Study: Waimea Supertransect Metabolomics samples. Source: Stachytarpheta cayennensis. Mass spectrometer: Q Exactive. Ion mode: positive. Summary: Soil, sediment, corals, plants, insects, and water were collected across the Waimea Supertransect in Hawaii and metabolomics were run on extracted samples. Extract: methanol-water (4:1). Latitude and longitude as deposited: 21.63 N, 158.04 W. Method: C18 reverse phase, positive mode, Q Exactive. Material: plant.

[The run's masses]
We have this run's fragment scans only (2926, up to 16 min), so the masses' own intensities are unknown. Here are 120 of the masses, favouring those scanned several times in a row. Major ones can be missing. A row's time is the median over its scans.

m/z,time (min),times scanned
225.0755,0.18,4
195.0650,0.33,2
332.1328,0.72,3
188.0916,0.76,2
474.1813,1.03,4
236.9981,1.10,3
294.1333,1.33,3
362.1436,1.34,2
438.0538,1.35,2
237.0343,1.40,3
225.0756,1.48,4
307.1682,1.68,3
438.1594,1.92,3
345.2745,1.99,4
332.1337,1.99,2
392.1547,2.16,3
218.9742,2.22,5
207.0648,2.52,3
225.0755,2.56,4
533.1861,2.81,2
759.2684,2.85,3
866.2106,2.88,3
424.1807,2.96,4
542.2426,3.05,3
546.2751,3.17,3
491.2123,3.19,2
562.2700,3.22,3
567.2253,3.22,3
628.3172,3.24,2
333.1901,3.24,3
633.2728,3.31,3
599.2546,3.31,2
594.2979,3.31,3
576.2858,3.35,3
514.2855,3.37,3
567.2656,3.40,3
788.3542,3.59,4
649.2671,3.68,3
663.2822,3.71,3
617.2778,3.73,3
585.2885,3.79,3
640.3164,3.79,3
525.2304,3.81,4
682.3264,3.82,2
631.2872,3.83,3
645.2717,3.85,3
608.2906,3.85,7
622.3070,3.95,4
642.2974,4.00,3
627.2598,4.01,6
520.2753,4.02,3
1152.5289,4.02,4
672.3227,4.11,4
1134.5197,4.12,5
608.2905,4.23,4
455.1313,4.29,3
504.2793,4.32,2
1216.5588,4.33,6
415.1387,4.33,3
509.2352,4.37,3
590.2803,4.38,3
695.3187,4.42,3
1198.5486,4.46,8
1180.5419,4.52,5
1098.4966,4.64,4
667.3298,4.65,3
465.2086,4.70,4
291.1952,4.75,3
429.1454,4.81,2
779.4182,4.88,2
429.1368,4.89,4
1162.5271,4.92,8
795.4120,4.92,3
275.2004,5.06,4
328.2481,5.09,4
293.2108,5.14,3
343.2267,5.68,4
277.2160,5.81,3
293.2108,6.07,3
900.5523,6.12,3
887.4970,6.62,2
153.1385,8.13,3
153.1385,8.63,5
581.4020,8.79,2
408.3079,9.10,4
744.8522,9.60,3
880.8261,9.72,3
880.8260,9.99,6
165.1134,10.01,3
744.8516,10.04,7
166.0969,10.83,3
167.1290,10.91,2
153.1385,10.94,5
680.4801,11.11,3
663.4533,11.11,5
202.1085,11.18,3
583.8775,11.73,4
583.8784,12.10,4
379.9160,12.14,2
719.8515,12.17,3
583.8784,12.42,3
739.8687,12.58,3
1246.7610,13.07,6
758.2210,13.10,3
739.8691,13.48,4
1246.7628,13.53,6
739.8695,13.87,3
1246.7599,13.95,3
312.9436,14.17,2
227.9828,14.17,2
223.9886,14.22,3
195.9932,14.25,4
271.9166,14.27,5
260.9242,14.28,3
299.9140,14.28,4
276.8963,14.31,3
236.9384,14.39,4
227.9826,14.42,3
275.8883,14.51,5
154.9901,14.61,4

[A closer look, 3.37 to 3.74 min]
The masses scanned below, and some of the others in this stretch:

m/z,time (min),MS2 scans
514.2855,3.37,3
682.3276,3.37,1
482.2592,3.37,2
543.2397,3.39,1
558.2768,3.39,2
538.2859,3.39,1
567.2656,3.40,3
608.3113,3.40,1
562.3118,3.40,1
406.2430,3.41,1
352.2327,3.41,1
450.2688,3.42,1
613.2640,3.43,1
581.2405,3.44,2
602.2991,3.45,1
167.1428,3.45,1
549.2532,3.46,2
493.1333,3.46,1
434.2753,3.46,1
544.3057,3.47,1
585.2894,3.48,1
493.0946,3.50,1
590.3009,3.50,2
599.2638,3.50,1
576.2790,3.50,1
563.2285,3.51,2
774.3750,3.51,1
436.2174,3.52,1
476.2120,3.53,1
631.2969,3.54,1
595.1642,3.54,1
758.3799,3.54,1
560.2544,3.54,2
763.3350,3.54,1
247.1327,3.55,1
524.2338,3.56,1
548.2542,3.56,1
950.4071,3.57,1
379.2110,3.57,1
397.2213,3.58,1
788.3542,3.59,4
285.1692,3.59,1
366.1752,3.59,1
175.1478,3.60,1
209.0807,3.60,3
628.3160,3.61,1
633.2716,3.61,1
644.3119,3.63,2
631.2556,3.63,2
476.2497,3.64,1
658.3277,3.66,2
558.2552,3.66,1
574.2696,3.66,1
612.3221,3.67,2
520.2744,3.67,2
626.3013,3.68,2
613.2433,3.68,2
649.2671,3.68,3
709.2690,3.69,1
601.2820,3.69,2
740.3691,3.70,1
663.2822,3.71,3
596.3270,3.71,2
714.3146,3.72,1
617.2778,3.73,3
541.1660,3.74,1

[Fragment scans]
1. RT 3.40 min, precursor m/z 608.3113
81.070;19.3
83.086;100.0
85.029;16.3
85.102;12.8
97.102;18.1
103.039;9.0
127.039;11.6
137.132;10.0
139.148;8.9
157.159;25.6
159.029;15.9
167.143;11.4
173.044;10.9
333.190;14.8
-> Low-mass fragments fit 157.159 C10H21O+, 139.148 C10H19+, 137.132 C10H17+, 127.039 C6H7O3+, 103.039 C4H7O3+, 97.102 C7H13+, 85.102 C6H13+, 85.029 C4H5O2+, 83.086 C6H11+, 81.070 C6H9+. Formula candidates: C24H50NO16+ 0.37.

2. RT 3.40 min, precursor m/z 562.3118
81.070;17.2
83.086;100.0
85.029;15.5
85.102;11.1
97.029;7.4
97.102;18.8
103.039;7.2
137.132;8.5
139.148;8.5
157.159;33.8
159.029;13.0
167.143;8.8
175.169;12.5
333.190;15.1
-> Formula candidates: C29H44N3O8+ 0.51. If right, neutral C29H43N3O8, [M+H]+. Under C29H44N3O8+: fragment formulas: 175.169 C10H23O2+, 167.143 C11H19O+, 159.029 C6H7O5+, 157.159 C10H21O+, 139.148 C10H19+, 137.132 C10H17+, 103.039 C4H7O3+, 97.102 C7H13+, 97.029 C5H5O2+, 85.102 C6H13+, 85.029 C4H5O2+, 83.086 C6H11+, 81.070 C6H9+.

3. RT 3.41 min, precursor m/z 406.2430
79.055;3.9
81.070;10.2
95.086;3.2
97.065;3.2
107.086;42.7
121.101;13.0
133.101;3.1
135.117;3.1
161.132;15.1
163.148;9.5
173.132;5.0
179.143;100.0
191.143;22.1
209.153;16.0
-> Ion C19H36NO8+, likely [M+NH4]+ of C19H32O8; structure open. Estimated probability 0.99.
Peak formulas, by exact mass:
  m/z 81.070 C6H9+
  m/z 107.086 C8H11+
  m/z 121.101 C9H13+
  m/z 161.132 C12H17+
  m/z 163.148 C12H19+
  m/z 173.132 C13H17+
  m/z 179.143 C12H19O+
  m/z 191.143 C13H19O+
  m/z 209.153 C13H21O2+ loss of C6H15NO6

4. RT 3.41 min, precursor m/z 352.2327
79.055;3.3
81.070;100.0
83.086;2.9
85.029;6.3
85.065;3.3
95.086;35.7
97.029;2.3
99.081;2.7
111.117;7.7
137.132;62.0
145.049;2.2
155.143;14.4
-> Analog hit: 2-(hydroxymethyl)-6-[4-(hydroxymethyl)-1-propan-2-ylcyclohex-3-en-1-yl]oxyoxane-3,4,5-triol | CC(C)C1(OC2OC(CO)C(O)C(O)C2O)CC=C(CO)CC1 | [M+NH4]+ | delta +2.0157 | +H2. That gives C16H30O7 ([M+NH4]+). Treat the relationship as a lead only.
Peak formulas, by exact mass:
  m/z 79.055 C6H7+
  m/z 81.070 C6H9+
  m/z 83.086 C6H11+
  m/z 85.029 C4H5O2+
  m/z 95.086 C7H11+
  m/z 97.029 C5H5O2+
  m/z 99.081 C6H11O+
  m/z 111.117 C8H15+
  m/z 137.132 C10H17+
  m/z 145.049 C6H9O4+
  m/z 155.143 C10H19O+ loss of C6H15NO6

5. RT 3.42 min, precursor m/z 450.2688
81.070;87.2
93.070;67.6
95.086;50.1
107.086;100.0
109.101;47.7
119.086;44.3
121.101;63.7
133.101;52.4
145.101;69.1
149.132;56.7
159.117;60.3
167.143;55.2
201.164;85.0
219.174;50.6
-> Ion C21H40NO9+, likely [M+NH4]+ of C21H36O9; structure open. Another ion of the same compound would help confirm this. Estimated probability 0.91.
Peak formulas, by exact mass:
  m/z 81.070 C6H9+
  m/z 93.070 C7H9+
  m/z 95.086 C7H11+
  m/z 107.086 C8H11+
  m/z 109.101 C8H13+
  m/z 119.086 C9H11+
  m/z 121.101 C9H13+
  m/z 133.101 C10H13+
  m/z 145.101 C11H13+
  m/z 149.132 C11H17+
  m/z 159.117 C12H15+
  m/z 167.143 C11H19O+
  m/z 201.164 C15H21+
  m/z 219.174 C15H23O+

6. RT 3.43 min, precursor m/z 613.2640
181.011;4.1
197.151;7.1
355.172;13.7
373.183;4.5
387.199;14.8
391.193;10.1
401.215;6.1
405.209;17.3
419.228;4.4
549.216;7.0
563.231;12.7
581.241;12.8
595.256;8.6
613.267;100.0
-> Neutral losses: H2O to 595.256, CH4O to 581.241. Formula candidates: C28H46NaO11S+ 0.71. If right, neutral C28H46O11S, [M+Na]+. Under C28H46NaO11S+: assigned ions: 595.256 C28H44NaO10S+, 581.241 C27H42NaO10S+, 419.228 C20H35O9+, 401.215 C18H34NaO8+, 387.199 C17H32NaO8+, 373.183 C16H30NaO8+, 355.172 C16H28NaO7+, 197.151 C10H22NaO2+.

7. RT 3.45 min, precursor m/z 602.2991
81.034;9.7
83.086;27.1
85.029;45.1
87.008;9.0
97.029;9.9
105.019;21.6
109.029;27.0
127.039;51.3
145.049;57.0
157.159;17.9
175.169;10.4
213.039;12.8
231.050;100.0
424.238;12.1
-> Low-mass fragments fit 157.159 C10H21O+, 127.039 C6H7O3+, 109.029 C6H5O2+, 105.019 C3H5O4+, 97.029 C5H5O2+, 87.008 C3H3O3+, 85.029 C4H5O2+, 83.086 C6H11+, 81.034 C5H5O+. Formula candidates: C29H48NO10S+ 0.44.

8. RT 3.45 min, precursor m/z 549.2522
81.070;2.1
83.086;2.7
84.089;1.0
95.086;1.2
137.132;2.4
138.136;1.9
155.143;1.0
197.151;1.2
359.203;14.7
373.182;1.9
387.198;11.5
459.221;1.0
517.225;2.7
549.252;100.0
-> Low-mass fragments fit 155.143 C10H19O+, 137.132 C10H17+, 95.086 C7H11+, 83.086 C6H11+, 81.070 C6H9+.

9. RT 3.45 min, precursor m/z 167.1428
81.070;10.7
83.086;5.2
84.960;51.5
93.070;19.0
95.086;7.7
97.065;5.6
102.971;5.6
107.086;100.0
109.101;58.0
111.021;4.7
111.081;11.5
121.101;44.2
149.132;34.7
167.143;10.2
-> Ion formula C11H19O+; adduct and structure open. Estimated probability 1.00.
Peak formulas, by exact mass:
  m/z 81.070 C6H9+ loss of C5H10O
  m/z 83.086 C6H11+ loss of C5H8O
  m/z 93.070 C7H9+ loss of C4H10O
  m/z 95.086 C7H11+ loss of C4H8O
  m/z 97.065 C6H9O+ loss of C5H10
  m/z 107.086 C8H11+ loss of C3H8O
  m/z 109.101 C8H13+ loss of C3H6O
  m/z 111.081 C7H11O+ loss of C4H8
  m/z 121.101 C9H13+ loss of C2H6O
  m/z 149.132 C11H17+ loss of H2O
  m/z 167.143 precursor

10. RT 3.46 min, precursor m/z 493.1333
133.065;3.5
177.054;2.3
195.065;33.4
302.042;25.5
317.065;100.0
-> Ion formula C23H25O12+; adduct and structure open. Estimated probability 0.97.
Peak formulas, by exact mass:
  m/z 195.065 C10H11O4+
  m/z 302.042 C15H10O7+•
  m/z 317.065 C16H13O7+ loss of C7H12O5

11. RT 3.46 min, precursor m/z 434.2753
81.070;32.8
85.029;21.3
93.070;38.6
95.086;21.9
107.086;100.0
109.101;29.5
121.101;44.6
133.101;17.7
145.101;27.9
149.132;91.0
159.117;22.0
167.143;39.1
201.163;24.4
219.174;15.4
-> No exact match. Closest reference: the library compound, CC(O)C=CC1C(C)C(OC2OC(CO)C(O)C(O)C2O)C(O)CC1(C)C ([M+NH4]+ 408.2592), shifted by +26.0157 (+C2H2). Likely C21H36O8, observed as [M+NH4]+. Treat the relationship as a lead only.
Peak formulas, by exact mass:
  m/z 81.070 C6H9+
  m/z 85.029 C4H5O2+
  m/z 93.070 C7H9+
  m/z 95.086 C7H11+
  m/z 107.086 C8H11+
  m/z 109.101 C8H13+
  m/z 121.101 C9H13+
  m/z 133.101 C10H13+
  m/z 145.101 C11H13+
  m/z 149.132 C11H17+
  m/z 159.117 C12H15+
  m/z 167.143 C11H19O+
  m/z 201.163 C15H21+
  m/z 219.174 C15H23O+

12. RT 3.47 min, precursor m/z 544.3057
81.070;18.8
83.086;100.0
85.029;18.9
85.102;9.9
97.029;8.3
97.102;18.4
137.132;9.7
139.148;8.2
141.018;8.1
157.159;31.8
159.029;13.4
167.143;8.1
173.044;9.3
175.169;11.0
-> Formula candidates: C34H42NO5+ 0.70. Under C34H42NO5+: fragment formulas: 175.169 C10H23O2+, 173.044 C7H9O5+, 167.143 C11H19O+, 159.029 C6H7O5+, 157.159 C10H21O+, 141.018 C6H5O4+, 139.148 C10H19+, 137.132 C10H17+, 97.102 C7H13+, 97.029 C5H5O2+, 85.102 C6H13+, 85.029 C4H5O2+, 83.086 C6H11+, 81.070 C6H9+.

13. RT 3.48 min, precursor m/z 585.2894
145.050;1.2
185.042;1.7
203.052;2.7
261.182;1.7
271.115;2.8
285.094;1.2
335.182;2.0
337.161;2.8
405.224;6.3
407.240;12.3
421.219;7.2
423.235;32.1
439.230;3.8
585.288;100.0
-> Best ion formula, uncertain: C27H46NaO12+. This scan alone may not settle the call. Estimated probability 0.56.
Peak formulas, by exact mass:
  m/z 185.042 C6H10NaO5+
  m/z 203.052 C6H12NaO6+
  m/z 405.224 C21H34NaO6+ loss of C6H12O6
  m/z 407.240 C21H36NaO6+ loss of C6H10O6
  m/z 421.219 C21H34NaO7+ loss of C6H12O5
  m/z 423.235 C21H36NaO7+ loss of C6H10O5
  m/z 439.230 C21H36NaO8+ loss of C6H10O4
  m/z 585.288 precursor

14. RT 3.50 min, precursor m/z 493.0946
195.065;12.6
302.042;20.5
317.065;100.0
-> Formula candidates: C20H22NaO13+ 0.71; C26H21O8S+ 0.19. If right, neutral C20H22O13, [M+Na]+. Under C20H22NaO13+: assigned product ions: 317.065 C16H13O7+, 195.065 C10H11O4+.

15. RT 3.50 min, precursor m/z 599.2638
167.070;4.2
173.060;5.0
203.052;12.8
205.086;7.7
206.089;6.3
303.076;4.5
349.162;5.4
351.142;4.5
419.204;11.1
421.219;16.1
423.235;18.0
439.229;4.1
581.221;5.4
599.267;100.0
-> Not annotated.

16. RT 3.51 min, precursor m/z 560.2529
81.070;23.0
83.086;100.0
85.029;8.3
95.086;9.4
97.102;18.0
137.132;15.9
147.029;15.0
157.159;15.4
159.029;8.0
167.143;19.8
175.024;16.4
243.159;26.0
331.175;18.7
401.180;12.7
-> Low-mass fragments fit 157.159 C10H21O+, 137.132 C10H17+, 97.102 C7H13+, 95.086 C7H11+, 85.029 C4H5O2+, 83.086 C6H11+, 81.070 C6H9+. Formula candidates: C22H42NO15+ 0.16; C26H42NO10S+ 0.11.

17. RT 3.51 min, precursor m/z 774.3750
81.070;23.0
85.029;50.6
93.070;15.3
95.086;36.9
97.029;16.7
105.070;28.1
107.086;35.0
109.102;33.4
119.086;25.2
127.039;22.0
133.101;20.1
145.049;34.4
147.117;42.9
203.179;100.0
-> Low-mass fragments fit 147.117 C11H15+, 133.101 C10H13+, 127.039 C6H7O3+, 119.086 C9H11+, 109.102 C8H13+, 107.086 C8H11+, 105.070 C8H9+, 97.029 C5H5O2+, 95.086 C7H11+, 93.070 C7H9+, 85.029 C4H5O2+, 81.070 C6H9+.

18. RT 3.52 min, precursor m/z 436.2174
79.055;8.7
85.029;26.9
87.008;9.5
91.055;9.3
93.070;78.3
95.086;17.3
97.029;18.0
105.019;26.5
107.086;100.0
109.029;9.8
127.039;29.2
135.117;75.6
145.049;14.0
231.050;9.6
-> Ion C19H34NO10+, likely [M+NH4]+ of C19H30O10; structure open. Estimated probability 0.99.
Possible structures for C19H30O10 [M+NH4]+ (probability):
  CC(C)C1=CC(OC2OC(COC(=O)CC(=O)O)C(O)C(O)C2O)C(C)(O)CC1: 11%
  CC(C)C1=C(OC2OC(COC(=O)CC(=O)O)C(O)C(O)C2O)CC(C)(O)CC1: 4%
  none of these: 85%
Peak formulas, by exact mass:
  m/z 79.055 C6H7+
  m/z 85.029 C4H5O2+
  m/z 87.008 C3H3O3+
  m/z 91.055 C7H7+
  m/z 93.070 C7H9+
  m/z 95.086 C7H11+
  m/z 97.029 C5H5O2+
  m/z 105.019 C3H5O4+
  m/z 107.086 C8H11+
  m/z 109.029 C6H5O2+
  m/z 127.039 C6H7O3+
  m/z 135.117 C10H15+
  m/z 145.049 C6H9O4+
  m/z 231.050 C9H11O7+

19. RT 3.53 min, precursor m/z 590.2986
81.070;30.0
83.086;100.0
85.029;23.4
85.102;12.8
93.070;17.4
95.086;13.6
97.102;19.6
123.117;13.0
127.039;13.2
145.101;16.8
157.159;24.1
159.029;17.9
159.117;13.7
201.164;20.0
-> Formula candidates: C28H48NO10S+ 0.72. Under C28H48NO10S+: fragments: 201.164 C15H21+, 159.117 C12H15+, 159.029 C6H7O5+, 157.159 C10H21O+, 145.101 C11H13+, 127.039 C6H7O3+, 123.117 C9H15+, 97.102 C7H13+, 95.086 C7H11+, 93.070 C7H9+, 85.102 C6H13+, 85.029 C4H5O2+, 83.086 C6H11+, 81.070 C6H9+.

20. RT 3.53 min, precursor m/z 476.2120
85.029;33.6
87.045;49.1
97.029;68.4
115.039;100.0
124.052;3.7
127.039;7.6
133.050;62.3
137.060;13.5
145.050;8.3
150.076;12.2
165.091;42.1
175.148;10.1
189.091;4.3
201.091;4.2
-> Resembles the [M+NH4]+ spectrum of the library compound (CC(C)=CCc1cc(OC2OC(COC3OCC(O)(CO)C3O)C(O)C(O)C2O)ccc1O, m/z 490.2283); the precursor differs by -CH2. Formula C21H30O11, [M+NH4]+. Treat the relationship as a lead only.
Peak formulas, by exact mass:
  m/z 85.029 C4H5O2+
  m/z 87.045 C4H7O2+
  m/z 97.029 C5H5O2+
  m/z 115.039 C5H7O3+
  m/z 127.039 C6H7O3+
  m/z 133.050 C5H9O4+
  m/z 137.060 C8H9O2+
  m/z 145.050 C6H9O4+
  m/z 150.076 C5H12NO4+
  m/z 165.091 C10H13O2+
  m/z 189.091 C12H13O2+

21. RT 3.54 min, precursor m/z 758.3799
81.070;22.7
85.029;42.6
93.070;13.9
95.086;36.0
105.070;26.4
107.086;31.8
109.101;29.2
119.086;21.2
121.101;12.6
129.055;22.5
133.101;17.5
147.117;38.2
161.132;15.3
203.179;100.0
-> Best ion formula, uncertain: C33H60NO18+. Another ion of the same compound would help confirm this. Estimated probability 0.72.
Peak formulas, by exact mass:
  m/z 81.070 C6H9+
  m/z 85.029 C4H5O2+
  m/z 93.070 C7H9+
  m/z 95.086 C7H11+
  m/z 105.070 C8H9+
  m/z 107.086 C8H11+
  m/z 109.101 C8H13+
  m/z 119.086 C9H11+
  m/z 121.101 C9H13+
  m/z 129.055 C6H9O3+
  m/z 133.101 C10H13+
  m/z 147.117 C11H15+
  m/z 161.132 C12H17+
  m/z 203.179 C15H23+

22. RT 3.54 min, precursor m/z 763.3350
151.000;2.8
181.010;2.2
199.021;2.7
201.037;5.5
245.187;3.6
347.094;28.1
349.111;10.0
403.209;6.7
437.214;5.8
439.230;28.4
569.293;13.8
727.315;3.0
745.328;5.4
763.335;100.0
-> Ion C33H56NaO18+, likely [M+Na]+ of C33H56O18; structure open. Estimated probability 0.70.
Peak formulas, by exact mass:
  m/z 151.000 C5H4NaO4+
  m/z 181.010 C6H6NaO5+
  m/z 199.021 C6H8NaO6+
  m/z 201.037 C6H10NaO6+
  m/z 245.187 C15H26NaO+
  m/z 347.094 C12H20NaO10+
  m/z 349.111 C12H22NaO10+
  m/z 403.209 C21H32NaO6+
  m/z 437.214 C21H34NaO8+
  m/z 439.230 C21H36NaO8+
  m/z 569.293 C27H46NaO11+ loss of C6H10O7
  m/z 745.328 C33H54NaO17+ loss of H2O
  m/z 763.335 precursor

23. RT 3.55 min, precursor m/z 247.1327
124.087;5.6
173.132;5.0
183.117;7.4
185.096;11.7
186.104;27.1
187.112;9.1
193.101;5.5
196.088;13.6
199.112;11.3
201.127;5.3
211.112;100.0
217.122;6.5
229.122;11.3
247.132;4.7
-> Ion formula C15H19O3+; adduct and structure open. Estimated probability 1.00.
Peak formulas, by exact mass:
  m/z 173.132 C13H17+ loss of C2H2O3
  m/z 183.117 C14H15+ loss of CH2O2 + H2O
  m/z 185.096 C13H13O+ loss of C2H6O2
  m/z 186.104 C13H14O+•
  m/z 187.112 C13H15O+ loss of C2H4O2
  m/z 193.101 C15H13+ loss of 3 H2O
  m/z 196.088 C14H12O+•
  m/z 199.112 C14H15O+ loss of CH4O2
  m/z 201.127 C14H17O+ loss of CH2O2
  m/z 211.112 C15H15O+ loss of 2 H2O
  m/z 217.122 C14H17O2+ loss of CH2O
  m/z 229.122 C15H17O2+ loss of H2O
  m/z 247.132 precursor

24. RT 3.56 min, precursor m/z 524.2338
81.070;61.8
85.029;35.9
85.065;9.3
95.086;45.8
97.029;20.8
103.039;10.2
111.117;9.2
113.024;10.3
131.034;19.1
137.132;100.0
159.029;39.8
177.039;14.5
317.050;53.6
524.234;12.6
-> Ion C22H38NO13+, likely [M+NH4]+ of C22H34O13; structure open. Estimated probability 0.98.
Peak formulas, by exact mass:
  m/z 81.070 C6H9+
  m/z 85.029 C4H5O2+
  m/z 85.065 C5H9O+
  m/z 95.086 C7H11+
  m/z 97.029 C5H5O2+
  m/z 103.039 C4H7O3+
  m/z 111.117 C8H15+
  m/z 113.024 C5H5O3+
  m/z 131.034 C5H7O4+
  m/z 137.132 C10H17+
  m/z 159.029 C6H7O5+
  m/z 177.039 C6H9O6+
  m/z 524.234 precursor

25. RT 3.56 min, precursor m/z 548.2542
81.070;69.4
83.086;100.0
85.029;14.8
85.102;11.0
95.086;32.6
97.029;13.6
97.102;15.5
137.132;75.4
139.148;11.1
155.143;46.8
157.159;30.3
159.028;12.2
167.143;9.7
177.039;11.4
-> Best ion formula, uncertain: C21H42NO15+. Another ion of the same compound would help confirm this. Estimated probability 0.53.
Peak formulas, by exact mass:
  m/z 81.070 C6H9+
  m/z 83.086 C6H11+
  m/z 85.029 C4H5O2+
  m/z 85.102 C6H13+
  m/z 95.086 C7H11+
  m/z 97.029 C5H5O2+
  m/z 97.102 C7H13+
  m/z 137.132 C10H17+
  m/z 139.148 C10H19+
  m/z 155.143 C10H19O+
  m/z 157.159 C10H21O+
  m/z 159.028 C6H7O5+
  m/z 167.143 C11H19O+
  m/z 177.039 C6H9O6+

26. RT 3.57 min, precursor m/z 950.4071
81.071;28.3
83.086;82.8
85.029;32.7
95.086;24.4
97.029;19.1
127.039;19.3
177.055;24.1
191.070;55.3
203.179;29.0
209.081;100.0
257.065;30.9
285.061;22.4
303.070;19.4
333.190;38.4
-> Low-mass fragments fit 97.029 C5H5O2+, 95.086 C7H11+, 85.029 C4H5O2+, 83.086 C6H11+, 81.071 C6H9+.

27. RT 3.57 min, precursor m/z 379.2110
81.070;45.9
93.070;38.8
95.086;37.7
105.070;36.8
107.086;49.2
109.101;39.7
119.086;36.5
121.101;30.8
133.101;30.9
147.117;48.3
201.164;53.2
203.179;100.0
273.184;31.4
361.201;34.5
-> Ion formula C21H31O6+; adduct and structure open. Estimated probability 0.99.
Peak formulas, by exact mass:
  m/z 81.070 C6H9+
  m/z 93.070 C7H9+
  m/z 95.086 C7H11+
  m/z 105.070 C8H9+
  m/z 107.086 C8H11+
  m/z 109.101 C8H13+
  m/z 119.086 C9H11+
  m/z 121.101 C9H13+
  m/z 133.101 C10H13+
  m/z 147.117 C11H15+
  m/z 201.164 C15H21+ loss of C6H10O6
  m/z 203.179 C15H23+ loss of C6H8O6
  m/z 273.184 C18H25O2+ loss of C3H6O4
  m/z 361.201 C21H29O5+ loss of H2O

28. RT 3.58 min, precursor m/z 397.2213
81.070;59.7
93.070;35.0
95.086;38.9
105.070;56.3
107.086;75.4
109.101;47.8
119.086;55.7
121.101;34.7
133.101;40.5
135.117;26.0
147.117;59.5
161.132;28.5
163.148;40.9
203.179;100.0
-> Ion formula C21H33O7+; adduct and structure open. Estimated probability 1.00.
Peak formulas, by exact mass:
  m/z 81.070 C6H9+
  m/z 93.070 C7H9+
  m/z 95.086 C7H11+
  m/z 105.070 C8H9+
  m/z 107.086 C8H11+
  m/z 109.101 C8H13+
  m/z 119.086 C9H11+
  m/z 121.101 C9H13+
  m/z 133.101 C10H13+
  m/z 135.117 C10H15+
  m/z 147.117 C11H15+
  m/z 161.132 C12H17+
  m/z 163.148 C12H19+
  m/z 203.179 C15H23+ loss of C6H10O7

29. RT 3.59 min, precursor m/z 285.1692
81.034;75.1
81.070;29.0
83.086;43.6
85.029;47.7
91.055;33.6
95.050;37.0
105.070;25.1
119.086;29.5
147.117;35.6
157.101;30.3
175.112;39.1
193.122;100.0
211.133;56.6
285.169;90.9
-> Ion C15H25O5+, likely [M+H]+ of C15H24O5; structure open. Estimated probability 0.72. Class: Fatty Acyls.
Possible structures for C15H24O5 [M+H]+ (probability):
  O=C(CCCCCCCc1ccco1)OCC(O)CO (in silico): 11%
  CCC=CCC1C(=O)CCC1CC(=O)OCC(O)CO: 10%
  none of these: 79%
Peak formulas, by exact mass:
  m/z 81.034 C5H5O+
  m/z 81.070 C6H9+
  m/z 83.086 C6H11+
  m/z 85.029 C4H5O2+
  m/z 91.055 C7H7+ loss of C8H18O5
  m/z 95.050 C6H7O+ loss of C9H18O4
  m/z 105.070 C8H9+ loss of C7H16O5
  m/z 119.086 C9H11+ loss of C6H14O5
  m/z 147.117 C11H15+ loss of C4H10O5
  m/z 157.101 C12H13+
  m/z 175.112 C12H15O+
  m/z 193.122 C12H17O2+ loss of C3H8O3
  m/z 211.133 C12H19O3+ loss of C3H6O2
  m/z 285.169 precursor

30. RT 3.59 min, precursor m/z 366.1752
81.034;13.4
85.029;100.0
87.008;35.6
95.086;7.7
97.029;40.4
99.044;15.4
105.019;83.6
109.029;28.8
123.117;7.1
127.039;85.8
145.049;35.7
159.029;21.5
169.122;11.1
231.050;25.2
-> Ion C15H28NO9+, likely [M+NH4]+ of C15H24O9; structure open. Estimated probability 0.98.
Possible structures for C15H24O9 [M+NH4]+ (probability):
  CCC=CCCOC1OC(COC(=O)CC(=O)O)C(O)C(O)C1O: 43%
  none of these: 57%
Peak formulas, by exact mass:
  m/z 81.034 C5H5O+
  m/z 85.029 C4H5O2+
  m/z 87.008 C3H3O3+
  m/z 95.086 C7H11+
  m/z 97.029 C5H5O2+
  m/z 99.044 C5H7O2+
  m/z 105.019 C3H5O4+
  m/z 109.029 C6H5O2+
  m/z 123.117 C9H15+
  m/z 127.039 C6H7O3+
  m/z 145.049 C6H9O4+
  m/z 159.029 C6H7O5+
  m/z 169.122 C10H17O2+ loss of C5H11NO7

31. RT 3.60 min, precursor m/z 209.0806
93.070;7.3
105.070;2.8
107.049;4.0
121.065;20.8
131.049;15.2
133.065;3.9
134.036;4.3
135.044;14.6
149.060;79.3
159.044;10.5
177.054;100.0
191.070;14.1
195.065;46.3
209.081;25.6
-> Ion formula C11H13O4+; adduct and structure open. Estimated probability 1.00.
Peak formulas, by exact mass:
  m/z 93.070 C7H9+ loss of C4H4O4
  m/z 107.049 C7H7O+ loss of C4H6O3
  m/z 121.065 C8H9O+ loss of C3H4O3
  m/z 131.049 C9H7O+ loss of C2H6O3
  m/z 135.044 C8H7O2+ loss of C3H6O2
  m/z 149.060 C9H9O2+ loss of C2H4O2
  m/z 159.044 C10H7O2+
  m/z 177.054 C10H9O3+ loss of CH4O
  m/z 191.070 C11H11O3+ loss of H2O
  m/z 195.065 C10H11O4+ loss of CH2
  m/z 209.081 precursor

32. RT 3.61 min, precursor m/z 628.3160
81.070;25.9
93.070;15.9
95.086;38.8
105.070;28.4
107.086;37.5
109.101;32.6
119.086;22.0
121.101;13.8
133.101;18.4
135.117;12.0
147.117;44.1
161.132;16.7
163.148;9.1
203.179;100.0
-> Best ion formula, uncertain: C27H50NO15+. Estimated probability 0.50.
Peak formulas, by exact mass:
  m/z 81.070 C6H9+
  m/z 93.070 C7H9+
  m/z 95.086 C7H11+
  m/z 105.070 C8H9+
  m/z 107.086 C8H11+
  m/z 109.101 C8H13+
  m/z 119.086 C9H11+
  m/z 121.101 C9H13+
  m/z 133.101 C10H13+
  m/z 135.117 C10H15+
  m/z 147.117 C11H15+
  m/z 161.132 C12H17+
  m/z 163.148 C12H19+
  m/z 203.179 C15H23+

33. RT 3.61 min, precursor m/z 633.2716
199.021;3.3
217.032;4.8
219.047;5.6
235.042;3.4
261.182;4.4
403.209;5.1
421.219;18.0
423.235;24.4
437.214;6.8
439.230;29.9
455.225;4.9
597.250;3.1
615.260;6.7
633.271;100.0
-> C33H41F3N2O5P+ fits the precursor's mass; [M+H]+ of C33H40F3N2O5P. Structure not assigned.
Peak formulas, by exact mass:
  m/z 597.250 C33H37F3N2O3P+ loss of 2 H2O
  m/z 615.260 C33H39F3N2O4P+ loss of H2O
  m/z 633.271 precursor

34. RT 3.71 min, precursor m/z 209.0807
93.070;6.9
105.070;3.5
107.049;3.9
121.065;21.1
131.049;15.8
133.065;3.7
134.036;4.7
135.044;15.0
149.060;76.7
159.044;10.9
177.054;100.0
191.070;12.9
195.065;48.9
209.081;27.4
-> Ion formula C11H13O4+; adduct and structure open. Estimated probability 1.00.
Peak formulas, by exact mass:
  m/z 93.070 C7H9+ loss of C4H4O4
  m/z 121.065 C8H9O+ loss of C3H4O3
  m/z 131.049 C9H7O+ loss of C2H6O3
  m/z 135.044 C8H7O2+ loss of C3H6O2
  m/z 149.060 C9H9O2+ loss of C2H4O2
  m/z 159.044 C10H7O2+
  m/z 177.054 C10H9O3+ loss of CH4O
  m/z 191.070 C11H11O3+ loss of H2O
  m/z 195.065 C10H11O4+ loss of CH2
  m/z 209.081 precursor

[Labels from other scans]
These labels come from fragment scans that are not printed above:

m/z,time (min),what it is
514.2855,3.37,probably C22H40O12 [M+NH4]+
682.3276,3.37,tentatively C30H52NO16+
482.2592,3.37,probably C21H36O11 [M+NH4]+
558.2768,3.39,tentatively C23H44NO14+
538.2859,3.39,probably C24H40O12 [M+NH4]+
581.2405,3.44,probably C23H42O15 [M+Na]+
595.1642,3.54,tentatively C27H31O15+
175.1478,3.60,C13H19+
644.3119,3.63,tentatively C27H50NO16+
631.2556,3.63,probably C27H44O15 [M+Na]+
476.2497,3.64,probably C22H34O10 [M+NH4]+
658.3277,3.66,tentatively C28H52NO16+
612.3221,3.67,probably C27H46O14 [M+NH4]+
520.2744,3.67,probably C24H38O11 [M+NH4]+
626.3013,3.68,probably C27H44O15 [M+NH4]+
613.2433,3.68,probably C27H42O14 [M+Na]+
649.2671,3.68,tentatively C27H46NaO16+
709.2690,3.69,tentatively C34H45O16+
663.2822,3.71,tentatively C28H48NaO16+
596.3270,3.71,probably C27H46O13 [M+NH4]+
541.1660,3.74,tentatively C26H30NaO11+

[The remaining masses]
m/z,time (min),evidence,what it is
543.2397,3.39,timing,probably [M+Na]+ of the molecule that gives 538.2859 (C24H40O12)
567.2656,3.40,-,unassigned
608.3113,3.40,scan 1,unassigned
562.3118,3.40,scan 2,unassigned
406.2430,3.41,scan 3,probably C19H32O8 [M+NH4]+
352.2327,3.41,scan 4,probably C16H30O7 [M+NH4]+
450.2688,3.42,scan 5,probably C21H36O9 [M+NH4]+
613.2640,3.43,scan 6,unassigned
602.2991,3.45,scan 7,unassigned
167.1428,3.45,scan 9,C11H19O+
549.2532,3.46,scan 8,unassigned
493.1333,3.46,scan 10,C23H25O12+
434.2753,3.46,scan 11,probably C21H36O8 [M+NH4]+
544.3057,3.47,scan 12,unassigned
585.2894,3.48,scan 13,tentatively C27H46NaO12+
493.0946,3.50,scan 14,unassigned
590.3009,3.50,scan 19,unassigned
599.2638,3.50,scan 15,unassigned
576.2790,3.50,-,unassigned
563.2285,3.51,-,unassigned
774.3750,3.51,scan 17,unassigned
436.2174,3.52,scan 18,probably C19H30O10 [M+NH4]+
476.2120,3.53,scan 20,probably C21H30O11 [M+NH4]+
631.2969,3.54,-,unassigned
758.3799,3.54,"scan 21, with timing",probably [M+NH4]+ of the molecule that gives 763.3350 (C33H56O18)
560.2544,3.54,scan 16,unassigned
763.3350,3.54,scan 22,probably C33H56O18 [M+Na]+
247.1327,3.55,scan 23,C15H19O3+
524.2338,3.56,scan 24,probably C22H34O13 [M+NH4]+
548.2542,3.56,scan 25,tentatively C21H42NO15+
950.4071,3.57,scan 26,unassigned
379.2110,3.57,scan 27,C21H31O6+
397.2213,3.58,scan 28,C21H33O7+
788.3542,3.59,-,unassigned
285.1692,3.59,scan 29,probably C15H24O5 [M+H]+
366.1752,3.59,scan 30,probably C15H24O9 [M+NH4]+
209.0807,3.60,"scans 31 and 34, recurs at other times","C11H13O4+ (perhaps background, or a peak's tail)"
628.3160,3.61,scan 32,tentatively C27H50NO15+
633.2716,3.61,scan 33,probably C33H40F3N2O5P [M+H]+
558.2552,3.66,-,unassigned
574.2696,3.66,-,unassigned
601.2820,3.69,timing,probably [M+Na]+ of the molecule that gives 596.3270 (C27H46O13)
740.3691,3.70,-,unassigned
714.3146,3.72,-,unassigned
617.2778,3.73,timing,probably [M+Na]+ of the molecule that gives 612.3221 (C27H46O14)

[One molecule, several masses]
- At 3.39 min, 2 masses probably come from one molecule, C24H40O12: 538.2859 [M+NH4]+ and 543.2397 [M+Na]+.
- At 3.54 min, 2 masses probably come from one molecule, C33H56O18: 763.3350 [M+Na]+ and 758.3799 [M+NH4]+.
- At 3.67 min, 2 masses probably come from one molecule, C27H46O14: 612.3221 [M+NH4]+ and 617.2778 [M+Na]+.
- At 3.71 min, 2 masses probably come from one molecule, C27H46O13: 596.3270 [M+NH4]+ and 601.2820 [M+Na]+.